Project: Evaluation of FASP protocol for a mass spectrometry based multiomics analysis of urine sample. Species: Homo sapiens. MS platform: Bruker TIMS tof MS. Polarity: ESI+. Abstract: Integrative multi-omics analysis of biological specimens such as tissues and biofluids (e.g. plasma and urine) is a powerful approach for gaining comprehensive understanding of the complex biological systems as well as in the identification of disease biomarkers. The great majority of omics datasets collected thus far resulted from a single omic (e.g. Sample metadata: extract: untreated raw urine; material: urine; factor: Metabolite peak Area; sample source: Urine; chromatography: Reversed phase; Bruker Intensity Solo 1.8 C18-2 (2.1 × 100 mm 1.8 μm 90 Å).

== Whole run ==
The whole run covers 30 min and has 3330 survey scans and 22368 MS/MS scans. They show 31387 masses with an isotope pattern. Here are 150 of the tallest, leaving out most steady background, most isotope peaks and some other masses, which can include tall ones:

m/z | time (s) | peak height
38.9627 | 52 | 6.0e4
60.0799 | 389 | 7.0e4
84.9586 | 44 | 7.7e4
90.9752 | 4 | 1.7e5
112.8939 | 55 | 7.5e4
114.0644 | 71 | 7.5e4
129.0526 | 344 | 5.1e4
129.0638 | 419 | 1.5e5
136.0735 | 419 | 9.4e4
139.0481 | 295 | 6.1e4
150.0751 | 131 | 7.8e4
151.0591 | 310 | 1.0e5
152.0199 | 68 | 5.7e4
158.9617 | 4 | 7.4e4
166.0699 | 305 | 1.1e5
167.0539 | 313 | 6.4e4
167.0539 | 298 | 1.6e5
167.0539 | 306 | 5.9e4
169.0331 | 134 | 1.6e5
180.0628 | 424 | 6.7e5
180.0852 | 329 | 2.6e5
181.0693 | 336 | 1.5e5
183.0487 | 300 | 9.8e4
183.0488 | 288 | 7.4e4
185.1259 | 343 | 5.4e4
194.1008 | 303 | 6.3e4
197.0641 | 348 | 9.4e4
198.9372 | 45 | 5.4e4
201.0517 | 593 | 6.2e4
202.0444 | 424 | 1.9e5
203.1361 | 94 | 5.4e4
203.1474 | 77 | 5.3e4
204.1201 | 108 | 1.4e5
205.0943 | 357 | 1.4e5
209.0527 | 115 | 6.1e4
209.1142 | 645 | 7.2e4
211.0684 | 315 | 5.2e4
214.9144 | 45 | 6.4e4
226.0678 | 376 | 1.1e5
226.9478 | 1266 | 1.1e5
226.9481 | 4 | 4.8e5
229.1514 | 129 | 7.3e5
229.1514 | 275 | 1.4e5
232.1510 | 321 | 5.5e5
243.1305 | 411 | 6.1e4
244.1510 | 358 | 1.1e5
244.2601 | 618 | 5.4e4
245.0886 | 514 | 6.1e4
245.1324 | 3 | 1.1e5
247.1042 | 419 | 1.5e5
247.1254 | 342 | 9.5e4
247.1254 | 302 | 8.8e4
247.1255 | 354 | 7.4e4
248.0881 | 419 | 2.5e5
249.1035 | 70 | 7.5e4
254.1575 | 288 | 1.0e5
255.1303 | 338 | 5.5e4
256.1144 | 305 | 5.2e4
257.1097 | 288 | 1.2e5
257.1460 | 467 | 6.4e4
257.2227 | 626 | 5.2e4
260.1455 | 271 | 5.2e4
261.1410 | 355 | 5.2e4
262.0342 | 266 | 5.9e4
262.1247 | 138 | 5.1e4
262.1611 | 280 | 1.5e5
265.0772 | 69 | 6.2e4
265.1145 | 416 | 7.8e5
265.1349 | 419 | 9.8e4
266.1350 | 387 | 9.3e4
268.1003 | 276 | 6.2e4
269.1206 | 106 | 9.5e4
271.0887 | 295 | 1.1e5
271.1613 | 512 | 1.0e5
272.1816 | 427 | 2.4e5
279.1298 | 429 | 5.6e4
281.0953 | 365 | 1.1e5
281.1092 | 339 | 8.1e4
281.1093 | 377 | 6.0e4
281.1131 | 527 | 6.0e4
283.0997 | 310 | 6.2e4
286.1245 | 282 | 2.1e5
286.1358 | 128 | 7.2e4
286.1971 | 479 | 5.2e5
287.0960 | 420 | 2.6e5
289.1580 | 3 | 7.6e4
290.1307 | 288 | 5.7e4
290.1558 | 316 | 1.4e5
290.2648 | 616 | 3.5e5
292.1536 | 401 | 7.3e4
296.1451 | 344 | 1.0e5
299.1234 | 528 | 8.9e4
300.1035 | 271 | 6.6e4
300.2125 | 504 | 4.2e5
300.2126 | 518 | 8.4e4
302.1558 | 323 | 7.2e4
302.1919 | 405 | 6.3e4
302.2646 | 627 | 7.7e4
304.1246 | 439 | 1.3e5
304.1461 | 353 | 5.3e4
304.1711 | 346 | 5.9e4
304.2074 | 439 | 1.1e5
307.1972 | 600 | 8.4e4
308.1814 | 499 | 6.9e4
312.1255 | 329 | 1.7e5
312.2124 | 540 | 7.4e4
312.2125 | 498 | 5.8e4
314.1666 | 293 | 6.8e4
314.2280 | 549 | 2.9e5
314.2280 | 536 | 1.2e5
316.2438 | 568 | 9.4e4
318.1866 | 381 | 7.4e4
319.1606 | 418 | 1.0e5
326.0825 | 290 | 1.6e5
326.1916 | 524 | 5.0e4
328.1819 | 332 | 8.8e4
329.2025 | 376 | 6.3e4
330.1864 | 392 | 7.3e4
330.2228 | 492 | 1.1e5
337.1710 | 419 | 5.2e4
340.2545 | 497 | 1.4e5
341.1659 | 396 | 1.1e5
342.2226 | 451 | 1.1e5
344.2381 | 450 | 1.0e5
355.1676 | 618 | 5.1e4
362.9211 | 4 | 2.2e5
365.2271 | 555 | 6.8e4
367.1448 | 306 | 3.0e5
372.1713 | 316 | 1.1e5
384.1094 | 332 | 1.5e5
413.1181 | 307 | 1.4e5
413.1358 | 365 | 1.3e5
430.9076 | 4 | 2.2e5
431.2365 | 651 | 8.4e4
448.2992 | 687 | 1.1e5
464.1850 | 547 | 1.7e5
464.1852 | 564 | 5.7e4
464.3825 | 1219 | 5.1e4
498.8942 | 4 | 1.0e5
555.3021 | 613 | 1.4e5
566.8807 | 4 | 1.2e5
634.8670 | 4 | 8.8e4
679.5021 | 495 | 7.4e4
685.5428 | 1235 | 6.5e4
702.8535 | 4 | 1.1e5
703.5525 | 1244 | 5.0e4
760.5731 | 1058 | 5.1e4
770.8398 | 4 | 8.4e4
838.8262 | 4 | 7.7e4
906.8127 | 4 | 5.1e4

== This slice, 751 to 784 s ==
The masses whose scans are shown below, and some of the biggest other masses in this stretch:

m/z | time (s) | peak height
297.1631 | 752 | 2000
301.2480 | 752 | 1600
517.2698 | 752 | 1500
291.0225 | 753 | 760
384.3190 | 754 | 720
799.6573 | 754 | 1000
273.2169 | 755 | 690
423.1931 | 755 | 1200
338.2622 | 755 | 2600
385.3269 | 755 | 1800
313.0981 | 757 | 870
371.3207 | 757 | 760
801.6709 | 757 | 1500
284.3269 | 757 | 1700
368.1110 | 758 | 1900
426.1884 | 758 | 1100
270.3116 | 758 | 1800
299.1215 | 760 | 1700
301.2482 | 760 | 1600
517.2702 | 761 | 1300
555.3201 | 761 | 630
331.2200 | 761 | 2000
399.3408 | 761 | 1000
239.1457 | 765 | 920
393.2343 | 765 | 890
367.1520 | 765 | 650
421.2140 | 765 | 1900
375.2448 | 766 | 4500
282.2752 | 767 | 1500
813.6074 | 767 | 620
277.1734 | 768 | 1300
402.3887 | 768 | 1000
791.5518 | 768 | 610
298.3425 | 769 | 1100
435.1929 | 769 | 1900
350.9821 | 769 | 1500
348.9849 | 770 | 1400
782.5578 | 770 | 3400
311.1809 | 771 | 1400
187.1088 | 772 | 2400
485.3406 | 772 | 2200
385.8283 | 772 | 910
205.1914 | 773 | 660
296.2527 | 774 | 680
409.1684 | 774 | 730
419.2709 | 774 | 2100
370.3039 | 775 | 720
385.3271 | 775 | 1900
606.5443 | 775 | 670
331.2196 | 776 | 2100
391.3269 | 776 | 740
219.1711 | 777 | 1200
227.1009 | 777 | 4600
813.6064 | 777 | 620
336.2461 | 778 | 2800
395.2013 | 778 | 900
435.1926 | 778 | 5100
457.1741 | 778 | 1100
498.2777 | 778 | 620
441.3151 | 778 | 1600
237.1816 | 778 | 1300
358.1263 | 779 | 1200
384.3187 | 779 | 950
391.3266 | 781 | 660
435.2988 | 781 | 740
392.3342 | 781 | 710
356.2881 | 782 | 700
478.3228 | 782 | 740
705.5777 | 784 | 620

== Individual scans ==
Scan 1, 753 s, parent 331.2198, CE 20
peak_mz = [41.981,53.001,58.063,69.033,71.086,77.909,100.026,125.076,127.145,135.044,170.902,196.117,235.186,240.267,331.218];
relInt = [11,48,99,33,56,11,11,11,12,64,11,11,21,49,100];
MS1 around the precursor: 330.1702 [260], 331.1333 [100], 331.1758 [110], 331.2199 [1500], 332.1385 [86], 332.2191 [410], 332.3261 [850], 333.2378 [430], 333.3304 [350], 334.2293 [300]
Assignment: By mass alone: 71.086 C5H11+, 58.063 C3H8N+.

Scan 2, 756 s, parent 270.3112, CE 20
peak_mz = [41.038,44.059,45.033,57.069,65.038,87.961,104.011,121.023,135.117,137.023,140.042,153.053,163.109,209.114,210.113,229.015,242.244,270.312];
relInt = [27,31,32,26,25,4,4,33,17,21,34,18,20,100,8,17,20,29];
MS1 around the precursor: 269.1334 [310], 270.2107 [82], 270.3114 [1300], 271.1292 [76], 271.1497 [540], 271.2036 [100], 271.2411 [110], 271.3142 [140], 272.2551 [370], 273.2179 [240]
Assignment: Ion formula C18H40N+; adduct and structure open. This scan alone may not settle the call. Some main peaks are unassigned, so the spectrum may be mixed.

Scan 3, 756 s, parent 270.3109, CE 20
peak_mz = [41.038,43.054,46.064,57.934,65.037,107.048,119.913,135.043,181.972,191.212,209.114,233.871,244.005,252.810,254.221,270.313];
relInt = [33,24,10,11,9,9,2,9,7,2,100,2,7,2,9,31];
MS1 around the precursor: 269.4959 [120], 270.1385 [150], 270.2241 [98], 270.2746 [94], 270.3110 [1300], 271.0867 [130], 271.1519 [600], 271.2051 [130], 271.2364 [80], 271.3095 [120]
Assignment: Ion formula C18H40N+; adduct and structure open. This scan alone may not settle the call. Some main peaks are unassigned, so the spectrum may be mixed.

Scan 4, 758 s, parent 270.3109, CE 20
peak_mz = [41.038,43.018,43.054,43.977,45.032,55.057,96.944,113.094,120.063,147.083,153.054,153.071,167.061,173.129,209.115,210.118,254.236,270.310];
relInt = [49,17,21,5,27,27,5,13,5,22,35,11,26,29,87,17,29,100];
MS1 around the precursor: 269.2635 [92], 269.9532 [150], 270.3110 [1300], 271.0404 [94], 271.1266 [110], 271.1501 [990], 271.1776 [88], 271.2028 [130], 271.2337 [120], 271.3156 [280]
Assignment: By mass alone: 45.032 C2H5O+, 43.054 C3H7+, 43.018 C2H3O+, 41.038 C3H5+.

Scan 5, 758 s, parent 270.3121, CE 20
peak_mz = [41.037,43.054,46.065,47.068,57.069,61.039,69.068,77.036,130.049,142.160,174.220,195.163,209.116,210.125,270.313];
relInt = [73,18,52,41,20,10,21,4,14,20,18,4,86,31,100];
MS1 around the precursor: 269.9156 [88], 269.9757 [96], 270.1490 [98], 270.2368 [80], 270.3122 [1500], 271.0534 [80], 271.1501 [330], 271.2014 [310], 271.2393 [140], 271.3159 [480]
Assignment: Best ion formula, uncertain: C18H40N+. Estimated probability 0.65. Class: Organonitrogen compounds.
Peak formulas, by exact mass: 41.037: C3H5+; 43.054: C3H7+; 46.065: C2H8N+; 57.069: C4H9+; 69.068: C5H9+; 142.160: C9H20N+ (loss of C9H20); 270.313: precursor

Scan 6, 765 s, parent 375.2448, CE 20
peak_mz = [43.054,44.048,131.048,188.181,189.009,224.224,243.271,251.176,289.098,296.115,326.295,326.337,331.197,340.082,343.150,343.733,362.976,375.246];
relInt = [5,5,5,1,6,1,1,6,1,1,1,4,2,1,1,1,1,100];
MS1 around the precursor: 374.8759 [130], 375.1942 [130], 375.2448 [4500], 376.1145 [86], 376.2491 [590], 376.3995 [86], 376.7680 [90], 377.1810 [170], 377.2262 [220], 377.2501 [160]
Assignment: By mass alone: 44.048 C2H6N+, 43.054 C3H7+.

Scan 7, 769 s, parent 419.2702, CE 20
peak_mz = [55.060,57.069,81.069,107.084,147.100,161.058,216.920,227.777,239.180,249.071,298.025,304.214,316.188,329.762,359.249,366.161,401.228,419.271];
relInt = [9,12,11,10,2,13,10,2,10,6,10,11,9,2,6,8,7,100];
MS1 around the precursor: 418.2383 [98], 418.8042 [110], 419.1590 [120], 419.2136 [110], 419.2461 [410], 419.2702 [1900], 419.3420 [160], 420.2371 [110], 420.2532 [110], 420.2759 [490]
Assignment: Mass differences fit C2H4O2 to 359.249. By mass alone: 57.069 C4H9+.

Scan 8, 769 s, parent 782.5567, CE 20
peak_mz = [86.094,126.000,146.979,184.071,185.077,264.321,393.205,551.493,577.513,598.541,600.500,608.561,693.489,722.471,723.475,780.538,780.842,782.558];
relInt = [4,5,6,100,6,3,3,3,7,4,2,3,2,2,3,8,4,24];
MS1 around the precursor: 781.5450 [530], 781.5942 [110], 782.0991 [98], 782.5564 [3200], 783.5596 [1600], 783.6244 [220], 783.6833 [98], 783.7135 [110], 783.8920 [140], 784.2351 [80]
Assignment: Best ion formula, uncertain: C44H81NO8P+. Estimated probability 0.70. Class: Glycerophospholipids.
Peak formulas, by exact mass: 184.071: C5H15NO4P+; 782.558: precursor

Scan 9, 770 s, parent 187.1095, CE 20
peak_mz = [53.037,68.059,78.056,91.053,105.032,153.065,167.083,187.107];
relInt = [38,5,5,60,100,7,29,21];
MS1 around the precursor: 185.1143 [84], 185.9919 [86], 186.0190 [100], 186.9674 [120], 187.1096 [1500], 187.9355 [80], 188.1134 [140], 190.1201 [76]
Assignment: Ion C13H15O+, likely [M+H]+ of C13H14O; structure open. This scan alone may not settle the call. Estimated probability 0.74.
Peak formulas, by exact mass: 53.037: C4H5+ (loss of C9H10O); 91.053: C7H7+ (loss of C6H8O); 105.032: C7H5O+ (loss of C6H10)
Candidates, with the chance of each: 3-Hexenyl benzoate, CCC=CCCOC(=O)c1ccccc1 as [M+H-H2O]+, p=5%; tetracyclo[6.2.1.13,6.02,7]dodeca-4,9-diene-4-carbaldehyde, O=CC1=CC2CC1C1C3C=CC(C3)C21 as [M+H]+, p=5%; di(cyclohexa-2,4-dien-1-yl)methanone, O=C(C1C=CC=CC1)C1C=CC=CC1 as [M+H]+, p=3%; something else, p=87%

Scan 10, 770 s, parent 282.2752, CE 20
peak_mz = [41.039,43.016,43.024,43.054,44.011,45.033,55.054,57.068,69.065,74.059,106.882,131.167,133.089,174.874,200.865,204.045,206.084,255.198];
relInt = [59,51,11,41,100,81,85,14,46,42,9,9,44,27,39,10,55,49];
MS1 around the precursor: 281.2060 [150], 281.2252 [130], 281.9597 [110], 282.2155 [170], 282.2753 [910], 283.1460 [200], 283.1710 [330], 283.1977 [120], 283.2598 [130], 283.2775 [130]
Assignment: Best ion formula, uncertain: C18H36NO+.

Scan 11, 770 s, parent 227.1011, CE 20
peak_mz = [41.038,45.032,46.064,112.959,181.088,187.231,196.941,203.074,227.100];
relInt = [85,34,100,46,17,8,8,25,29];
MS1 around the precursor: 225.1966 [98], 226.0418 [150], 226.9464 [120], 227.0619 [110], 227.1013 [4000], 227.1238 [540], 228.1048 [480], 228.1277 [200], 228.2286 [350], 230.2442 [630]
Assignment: By mass alone: 46.064 C2H8N+, 45.032 C2H5O+, 41.038 C3H5+.

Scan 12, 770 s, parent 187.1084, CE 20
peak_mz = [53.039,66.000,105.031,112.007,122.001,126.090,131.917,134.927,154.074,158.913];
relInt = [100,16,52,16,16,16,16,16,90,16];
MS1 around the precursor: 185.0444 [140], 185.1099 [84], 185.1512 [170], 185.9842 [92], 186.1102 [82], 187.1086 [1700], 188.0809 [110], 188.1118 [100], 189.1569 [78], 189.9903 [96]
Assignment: Ion formula C13H15O+; adduct and structure open. This scan alone may not settle the call. Some main peaks are unassigned, so the spectrum may be mixed.

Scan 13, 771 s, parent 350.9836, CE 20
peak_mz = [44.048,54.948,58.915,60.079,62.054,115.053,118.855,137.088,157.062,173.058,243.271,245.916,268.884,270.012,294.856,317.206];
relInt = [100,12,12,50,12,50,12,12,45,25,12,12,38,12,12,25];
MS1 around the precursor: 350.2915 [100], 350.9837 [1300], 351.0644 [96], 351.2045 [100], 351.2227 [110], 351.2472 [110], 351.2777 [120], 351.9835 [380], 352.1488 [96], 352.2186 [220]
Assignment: By mass alone: 60.079 C3H10N+, 44.048 C2H6N+.

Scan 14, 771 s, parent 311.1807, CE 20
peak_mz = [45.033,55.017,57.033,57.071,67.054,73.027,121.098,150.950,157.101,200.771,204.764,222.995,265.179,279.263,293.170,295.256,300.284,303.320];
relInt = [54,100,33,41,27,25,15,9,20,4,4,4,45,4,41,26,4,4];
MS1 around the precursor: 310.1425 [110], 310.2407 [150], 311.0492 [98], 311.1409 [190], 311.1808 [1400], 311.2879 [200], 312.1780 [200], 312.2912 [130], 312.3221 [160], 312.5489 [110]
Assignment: Best ion formula, uncertain: C17H27O5+. This scan alone may not settle the call. Estimated probability 0.70.
Peak formulas, by exact mass: 45.033: C2H5O+; 55.017: C3H3O+; 57.033: C3H5O+; 57.071: C4H9+; 67.054: C5H7+; 73.027: C3H5O2+; 157.101: C12H13+; 265.179: C16H25O3+ (loss of CH2O2); 293.170: C17H25O4+ (loss of H2O)

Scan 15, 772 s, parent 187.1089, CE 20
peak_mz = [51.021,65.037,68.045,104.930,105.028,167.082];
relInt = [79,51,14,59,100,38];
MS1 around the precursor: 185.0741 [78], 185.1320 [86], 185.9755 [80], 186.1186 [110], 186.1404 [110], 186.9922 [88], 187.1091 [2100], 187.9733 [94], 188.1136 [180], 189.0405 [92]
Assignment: Ion formula C13H15O+; adduct and structure open. This scan alone may not settle the call. Some main peaks are unassigned, so the spectrum may be mixed.

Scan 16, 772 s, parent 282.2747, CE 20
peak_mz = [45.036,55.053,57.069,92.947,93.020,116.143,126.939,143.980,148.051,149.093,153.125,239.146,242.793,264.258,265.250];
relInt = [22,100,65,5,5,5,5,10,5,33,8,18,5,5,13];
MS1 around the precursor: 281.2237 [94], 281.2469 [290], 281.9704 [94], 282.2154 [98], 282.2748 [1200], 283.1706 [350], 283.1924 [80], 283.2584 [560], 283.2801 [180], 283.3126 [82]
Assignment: Mass differences fit NH3 to 265.250. By mass alone: 116.143 C7H18N+, 57.069 C4H9+, 55.053 C4H7+.

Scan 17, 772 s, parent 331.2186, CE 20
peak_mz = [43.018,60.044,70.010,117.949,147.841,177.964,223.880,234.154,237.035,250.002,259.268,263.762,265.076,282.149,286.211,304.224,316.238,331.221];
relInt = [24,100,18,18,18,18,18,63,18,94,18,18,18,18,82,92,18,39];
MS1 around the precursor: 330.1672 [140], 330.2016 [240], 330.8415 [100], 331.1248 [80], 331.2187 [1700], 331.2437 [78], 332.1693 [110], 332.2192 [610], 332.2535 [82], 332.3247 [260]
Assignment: By mass alone: 60.044 C2H6NO+, 43.018 C2H3O+.

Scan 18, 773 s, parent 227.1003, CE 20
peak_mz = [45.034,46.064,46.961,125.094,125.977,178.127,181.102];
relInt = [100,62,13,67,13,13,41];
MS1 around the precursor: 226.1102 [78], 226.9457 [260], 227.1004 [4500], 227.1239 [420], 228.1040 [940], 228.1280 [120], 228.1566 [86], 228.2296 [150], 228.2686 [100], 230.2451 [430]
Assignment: By mass alone: 46.064 C2H8N+, 45.034 C2H5O+. Tentative formulas, best first: C10H15N2O4+ 0.27.

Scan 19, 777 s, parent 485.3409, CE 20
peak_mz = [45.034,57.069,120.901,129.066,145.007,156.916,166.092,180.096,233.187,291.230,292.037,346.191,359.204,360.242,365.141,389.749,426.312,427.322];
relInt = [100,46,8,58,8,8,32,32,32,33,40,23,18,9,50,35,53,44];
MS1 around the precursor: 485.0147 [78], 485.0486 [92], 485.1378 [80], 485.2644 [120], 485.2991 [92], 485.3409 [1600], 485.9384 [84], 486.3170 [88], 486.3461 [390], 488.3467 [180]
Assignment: By mass alone: 57.069 C4H9+, 45.034 C2H5O+.

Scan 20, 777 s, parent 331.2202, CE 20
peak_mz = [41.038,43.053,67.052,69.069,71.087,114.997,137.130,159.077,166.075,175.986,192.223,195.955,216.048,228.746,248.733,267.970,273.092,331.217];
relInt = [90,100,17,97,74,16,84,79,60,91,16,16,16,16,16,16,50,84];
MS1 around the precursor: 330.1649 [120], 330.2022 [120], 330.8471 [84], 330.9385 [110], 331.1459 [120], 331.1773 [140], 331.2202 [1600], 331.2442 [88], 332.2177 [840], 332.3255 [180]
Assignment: By mass alone: 69.069 C5H9+, 43.053 C3H7+, 41.038 C3H5+.

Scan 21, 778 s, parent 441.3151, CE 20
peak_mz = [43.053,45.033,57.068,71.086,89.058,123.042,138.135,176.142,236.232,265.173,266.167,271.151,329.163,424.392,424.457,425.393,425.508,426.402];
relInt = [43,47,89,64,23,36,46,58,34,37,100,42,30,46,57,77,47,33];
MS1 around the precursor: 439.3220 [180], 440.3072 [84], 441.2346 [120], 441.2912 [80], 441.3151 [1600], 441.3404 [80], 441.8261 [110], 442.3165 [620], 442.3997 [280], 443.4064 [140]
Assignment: Best ion formula, uncertain: C25H45O6+. This scan alone may not settle the call. Some main peaks are unassigned, so the spectrum may be mixed.

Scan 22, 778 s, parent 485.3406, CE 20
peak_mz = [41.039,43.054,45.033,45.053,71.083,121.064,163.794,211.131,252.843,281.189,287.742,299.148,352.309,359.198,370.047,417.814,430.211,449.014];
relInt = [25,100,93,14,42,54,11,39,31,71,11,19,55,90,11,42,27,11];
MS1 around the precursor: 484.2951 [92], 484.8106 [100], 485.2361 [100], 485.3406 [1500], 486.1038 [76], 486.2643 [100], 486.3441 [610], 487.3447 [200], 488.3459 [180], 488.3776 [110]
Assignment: By mass alone: 71.083 C5H11+, 45.033 C2H5O+, 43.054 C3H7+, 41.039 C3H5+. Tentative formulas, best first: C34H45O2+ 0.28.

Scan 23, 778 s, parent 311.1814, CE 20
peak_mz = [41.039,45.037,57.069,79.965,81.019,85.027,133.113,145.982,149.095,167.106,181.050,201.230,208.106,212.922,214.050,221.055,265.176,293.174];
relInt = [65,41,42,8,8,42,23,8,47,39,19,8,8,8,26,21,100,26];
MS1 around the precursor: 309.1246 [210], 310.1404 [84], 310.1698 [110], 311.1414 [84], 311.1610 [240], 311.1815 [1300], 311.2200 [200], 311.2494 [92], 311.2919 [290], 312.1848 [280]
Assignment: Best ion formula, uncertain: C17H27O5+. This scan alone may not settle the call. Estimated probability 0.71.
Peak formulas, by exact mass: 41.039: C3H5+; 57.069: C4H9+; 85.027: C4H5O2+; 149.095: C10H13O+ (loss of C7H14O4); 167.106: C10H15O2+ (loss of C7H12O3); 181.050: C9H9O4+ (loss of C8H18O); 265.176: C16H25O3+ (loss of CH2O2); 293.174: C17H25O4+ (loss of H2O)

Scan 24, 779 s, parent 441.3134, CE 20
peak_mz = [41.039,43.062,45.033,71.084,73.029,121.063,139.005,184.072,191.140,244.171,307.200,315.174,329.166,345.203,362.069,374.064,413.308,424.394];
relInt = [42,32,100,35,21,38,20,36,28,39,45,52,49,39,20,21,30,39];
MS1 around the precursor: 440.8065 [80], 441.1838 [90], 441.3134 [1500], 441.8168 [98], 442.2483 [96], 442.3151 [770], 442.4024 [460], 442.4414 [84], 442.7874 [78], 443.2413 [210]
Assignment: By mass alone: 73.029 C3H5O2+, 71.084 C5H11+, 45.033 C2H5O+, 41.039 C3H5+.

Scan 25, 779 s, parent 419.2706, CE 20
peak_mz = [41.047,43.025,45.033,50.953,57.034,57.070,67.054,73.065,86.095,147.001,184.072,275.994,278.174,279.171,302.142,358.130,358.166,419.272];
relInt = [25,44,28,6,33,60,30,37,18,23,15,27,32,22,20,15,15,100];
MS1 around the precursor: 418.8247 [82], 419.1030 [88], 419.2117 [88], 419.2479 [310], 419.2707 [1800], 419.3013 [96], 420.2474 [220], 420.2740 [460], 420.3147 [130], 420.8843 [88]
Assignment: By mass alone: 86.095 C5H12N+, 57.070 C4H9+, 57.034 C3H5O+, 45.033 C2H5O+.

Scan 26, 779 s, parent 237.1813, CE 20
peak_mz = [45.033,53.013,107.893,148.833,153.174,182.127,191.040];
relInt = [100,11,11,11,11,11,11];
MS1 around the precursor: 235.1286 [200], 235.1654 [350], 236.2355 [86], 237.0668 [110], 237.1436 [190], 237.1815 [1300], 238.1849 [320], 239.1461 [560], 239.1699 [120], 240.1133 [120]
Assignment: Best ion formula, uncertain: C15H25O2+. This scan alone may not settle the call. Estimated probability 0.75.
Peak formulas, by exact mass: 45.033: C2H5O+ (loss of C13H20O)
Candidates for C15H24O2 [M+H]+, with the chance of each: Geranyl tiglate, CC=C(C)C(=O)OCC=C(C)CCC=C(C)C, p=18%; CC=C(C)C(=O)OC(C)(C)C1CC=C(C)CC1, p=3%; something else, p=79%

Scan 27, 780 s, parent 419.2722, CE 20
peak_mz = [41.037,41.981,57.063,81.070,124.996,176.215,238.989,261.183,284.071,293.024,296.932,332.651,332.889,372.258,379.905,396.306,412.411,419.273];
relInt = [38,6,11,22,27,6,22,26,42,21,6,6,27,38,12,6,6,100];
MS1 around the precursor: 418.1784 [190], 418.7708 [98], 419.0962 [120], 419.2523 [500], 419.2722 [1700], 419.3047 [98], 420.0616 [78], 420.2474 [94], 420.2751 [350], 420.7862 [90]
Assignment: By mass alone: 81.070 C6H9+, 41.037 C3H5+.

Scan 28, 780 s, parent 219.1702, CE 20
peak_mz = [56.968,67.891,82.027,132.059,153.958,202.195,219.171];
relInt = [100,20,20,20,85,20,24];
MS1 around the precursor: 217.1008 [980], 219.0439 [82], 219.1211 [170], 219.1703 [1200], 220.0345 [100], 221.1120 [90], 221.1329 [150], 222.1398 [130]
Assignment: Ion formula C15H23O+; adduct and structure open. This scan alone may not settle the call. Some main peaks are unassigned, so the spectrum may be mixed.

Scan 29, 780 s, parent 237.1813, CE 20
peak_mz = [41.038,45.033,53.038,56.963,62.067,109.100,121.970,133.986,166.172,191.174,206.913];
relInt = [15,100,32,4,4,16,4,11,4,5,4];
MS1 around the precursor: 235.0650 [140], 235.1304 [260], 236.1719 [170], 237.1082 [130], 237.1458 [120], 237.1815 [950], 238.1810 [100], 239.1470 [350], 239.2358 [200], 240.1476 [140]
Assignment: Ion C15H25O2+, likely [M+H]+ of C15H24O2; structure open. This scan alone may not settle the call. Estimated probability 0.77.
Peak formulas, by exact mass: 41.038: C3H5+ (loss of C12H20O2); 45.033: C2H5O+ (loss of C13H20O); 53.038: C4H5+ (loss of C11H20O2); 109.100: C8H13+ (loss of C7H12O2)
Candidates for C15H24O2 [M+H]+, with the chance of each: Geranyl tiglate, CC=C(C)C(=O)OCC=C(C)CCC=C(C)C, p=38%; something else, p=62%

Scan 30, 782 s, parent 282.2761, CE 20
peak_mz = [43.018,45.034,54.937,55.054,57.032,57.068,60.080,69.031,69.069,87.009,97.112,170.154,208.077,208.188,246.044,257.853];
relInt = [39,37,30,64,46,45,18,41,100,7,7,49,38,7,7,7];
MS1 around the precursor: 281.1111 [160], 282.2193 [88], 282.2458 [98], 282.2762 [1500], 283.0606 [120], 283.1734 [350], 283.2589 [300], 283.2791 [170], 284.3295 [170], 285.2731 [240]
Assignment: Best ion formula, uncertain: C18H36NO+. The call may need more than this one scan. Estimated probability 0.57.
Peak formulas, by exact mass: 43.018: C2H3O+; 45.034: C2H5O+; 55.054: C4H7+; 57.032: C3H5O+; 57.068: C4H9+; 60.080: C3H10N+; 69.031: C4H5O+; 69.069: C5H9+; 170.154: C10H20NO+ (loss of C8H16)

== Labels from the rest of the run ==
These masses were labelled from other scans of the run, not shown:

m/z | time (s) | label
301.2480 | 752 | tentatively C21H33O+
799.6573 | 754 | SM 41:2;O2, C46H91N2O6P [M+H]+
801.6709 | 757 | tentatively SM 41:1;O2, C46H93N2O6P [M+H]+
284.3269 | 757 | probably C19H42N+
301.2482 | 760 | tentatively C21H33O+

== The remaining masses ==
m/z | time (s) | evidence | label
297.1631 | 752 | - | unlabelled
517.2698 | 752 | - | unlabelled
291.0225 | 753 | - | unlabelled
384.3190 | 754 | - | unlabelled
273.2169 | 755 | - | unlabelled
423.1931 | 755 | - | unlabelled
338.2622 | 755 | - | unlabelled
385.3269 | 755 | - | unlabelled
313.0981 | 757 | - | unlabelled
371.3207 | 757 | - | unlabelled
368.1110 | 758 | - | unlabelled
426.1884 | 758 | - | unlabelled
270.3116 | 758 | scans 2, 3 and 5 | probably C18H40N+ (the spectrum may be mixed)
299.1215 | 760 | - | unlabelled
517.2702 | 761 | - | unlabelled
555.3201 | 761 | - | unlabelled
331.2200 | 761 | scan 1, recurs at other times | unlabelled (perhaps background, or a peak's tail)
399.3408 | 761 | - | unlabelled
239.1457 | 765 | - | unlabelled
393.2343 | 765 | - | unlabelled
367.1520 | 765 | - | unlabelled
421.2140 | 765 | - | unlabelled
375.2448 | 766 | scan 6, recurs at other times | unlabelled (perhaps background, or a peak's tail)
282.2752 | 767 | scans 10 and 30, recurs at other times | tentatively C18H36NO+ (perhaps background, or a peak's tail)
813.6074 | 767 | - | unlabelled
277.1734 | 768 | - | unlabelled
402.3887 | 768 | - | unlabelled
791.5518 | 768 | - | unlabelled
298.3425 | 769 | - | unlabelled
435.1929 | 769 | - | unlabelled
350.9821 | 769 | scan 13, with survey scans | probably an isotope peak of 348.9849
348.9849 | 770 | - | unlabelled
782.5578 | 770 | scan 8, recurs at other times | tentatively C44H81NO8P+ (perhaps background, or a peak's tail)
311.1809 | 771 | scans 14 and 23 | tentatively C17H27O5+
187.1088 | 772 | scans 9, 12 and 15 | probably C13H14O [M+H]+
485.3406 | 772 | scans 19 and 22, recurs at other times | unlabelled (perhaps background, or a peak's tail)
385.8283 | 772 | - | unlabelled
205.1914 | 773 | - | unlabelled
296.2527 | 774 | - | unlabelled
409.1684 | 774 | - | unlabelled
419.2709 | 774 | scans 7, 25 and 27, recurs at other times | unlabelled (perhaps background, or a peak's tail)
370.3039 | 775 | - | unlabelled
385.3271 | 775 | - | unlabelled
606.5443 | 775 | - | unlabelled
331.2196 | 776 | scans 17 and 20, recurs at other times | unlabelled (perhaps background, or a peak's tail)
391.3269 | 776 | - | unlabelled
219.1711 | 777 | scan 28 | probably C15H23O+ (the spectrum may be mixed)
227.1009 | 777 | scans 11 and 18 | unlabelled
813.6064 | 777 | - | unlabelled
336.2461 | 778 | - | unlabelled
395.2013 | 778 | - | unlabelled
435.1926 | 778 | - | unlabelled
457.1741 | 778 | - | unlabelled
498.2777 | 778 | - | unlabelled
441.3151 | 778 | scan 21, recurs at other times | tentatively C25H45O6+ (the spectrum may be mixed) (perhaps background, or a peak's tail)
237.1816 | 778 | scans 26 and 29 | probably C15H24O2 [M+H]+
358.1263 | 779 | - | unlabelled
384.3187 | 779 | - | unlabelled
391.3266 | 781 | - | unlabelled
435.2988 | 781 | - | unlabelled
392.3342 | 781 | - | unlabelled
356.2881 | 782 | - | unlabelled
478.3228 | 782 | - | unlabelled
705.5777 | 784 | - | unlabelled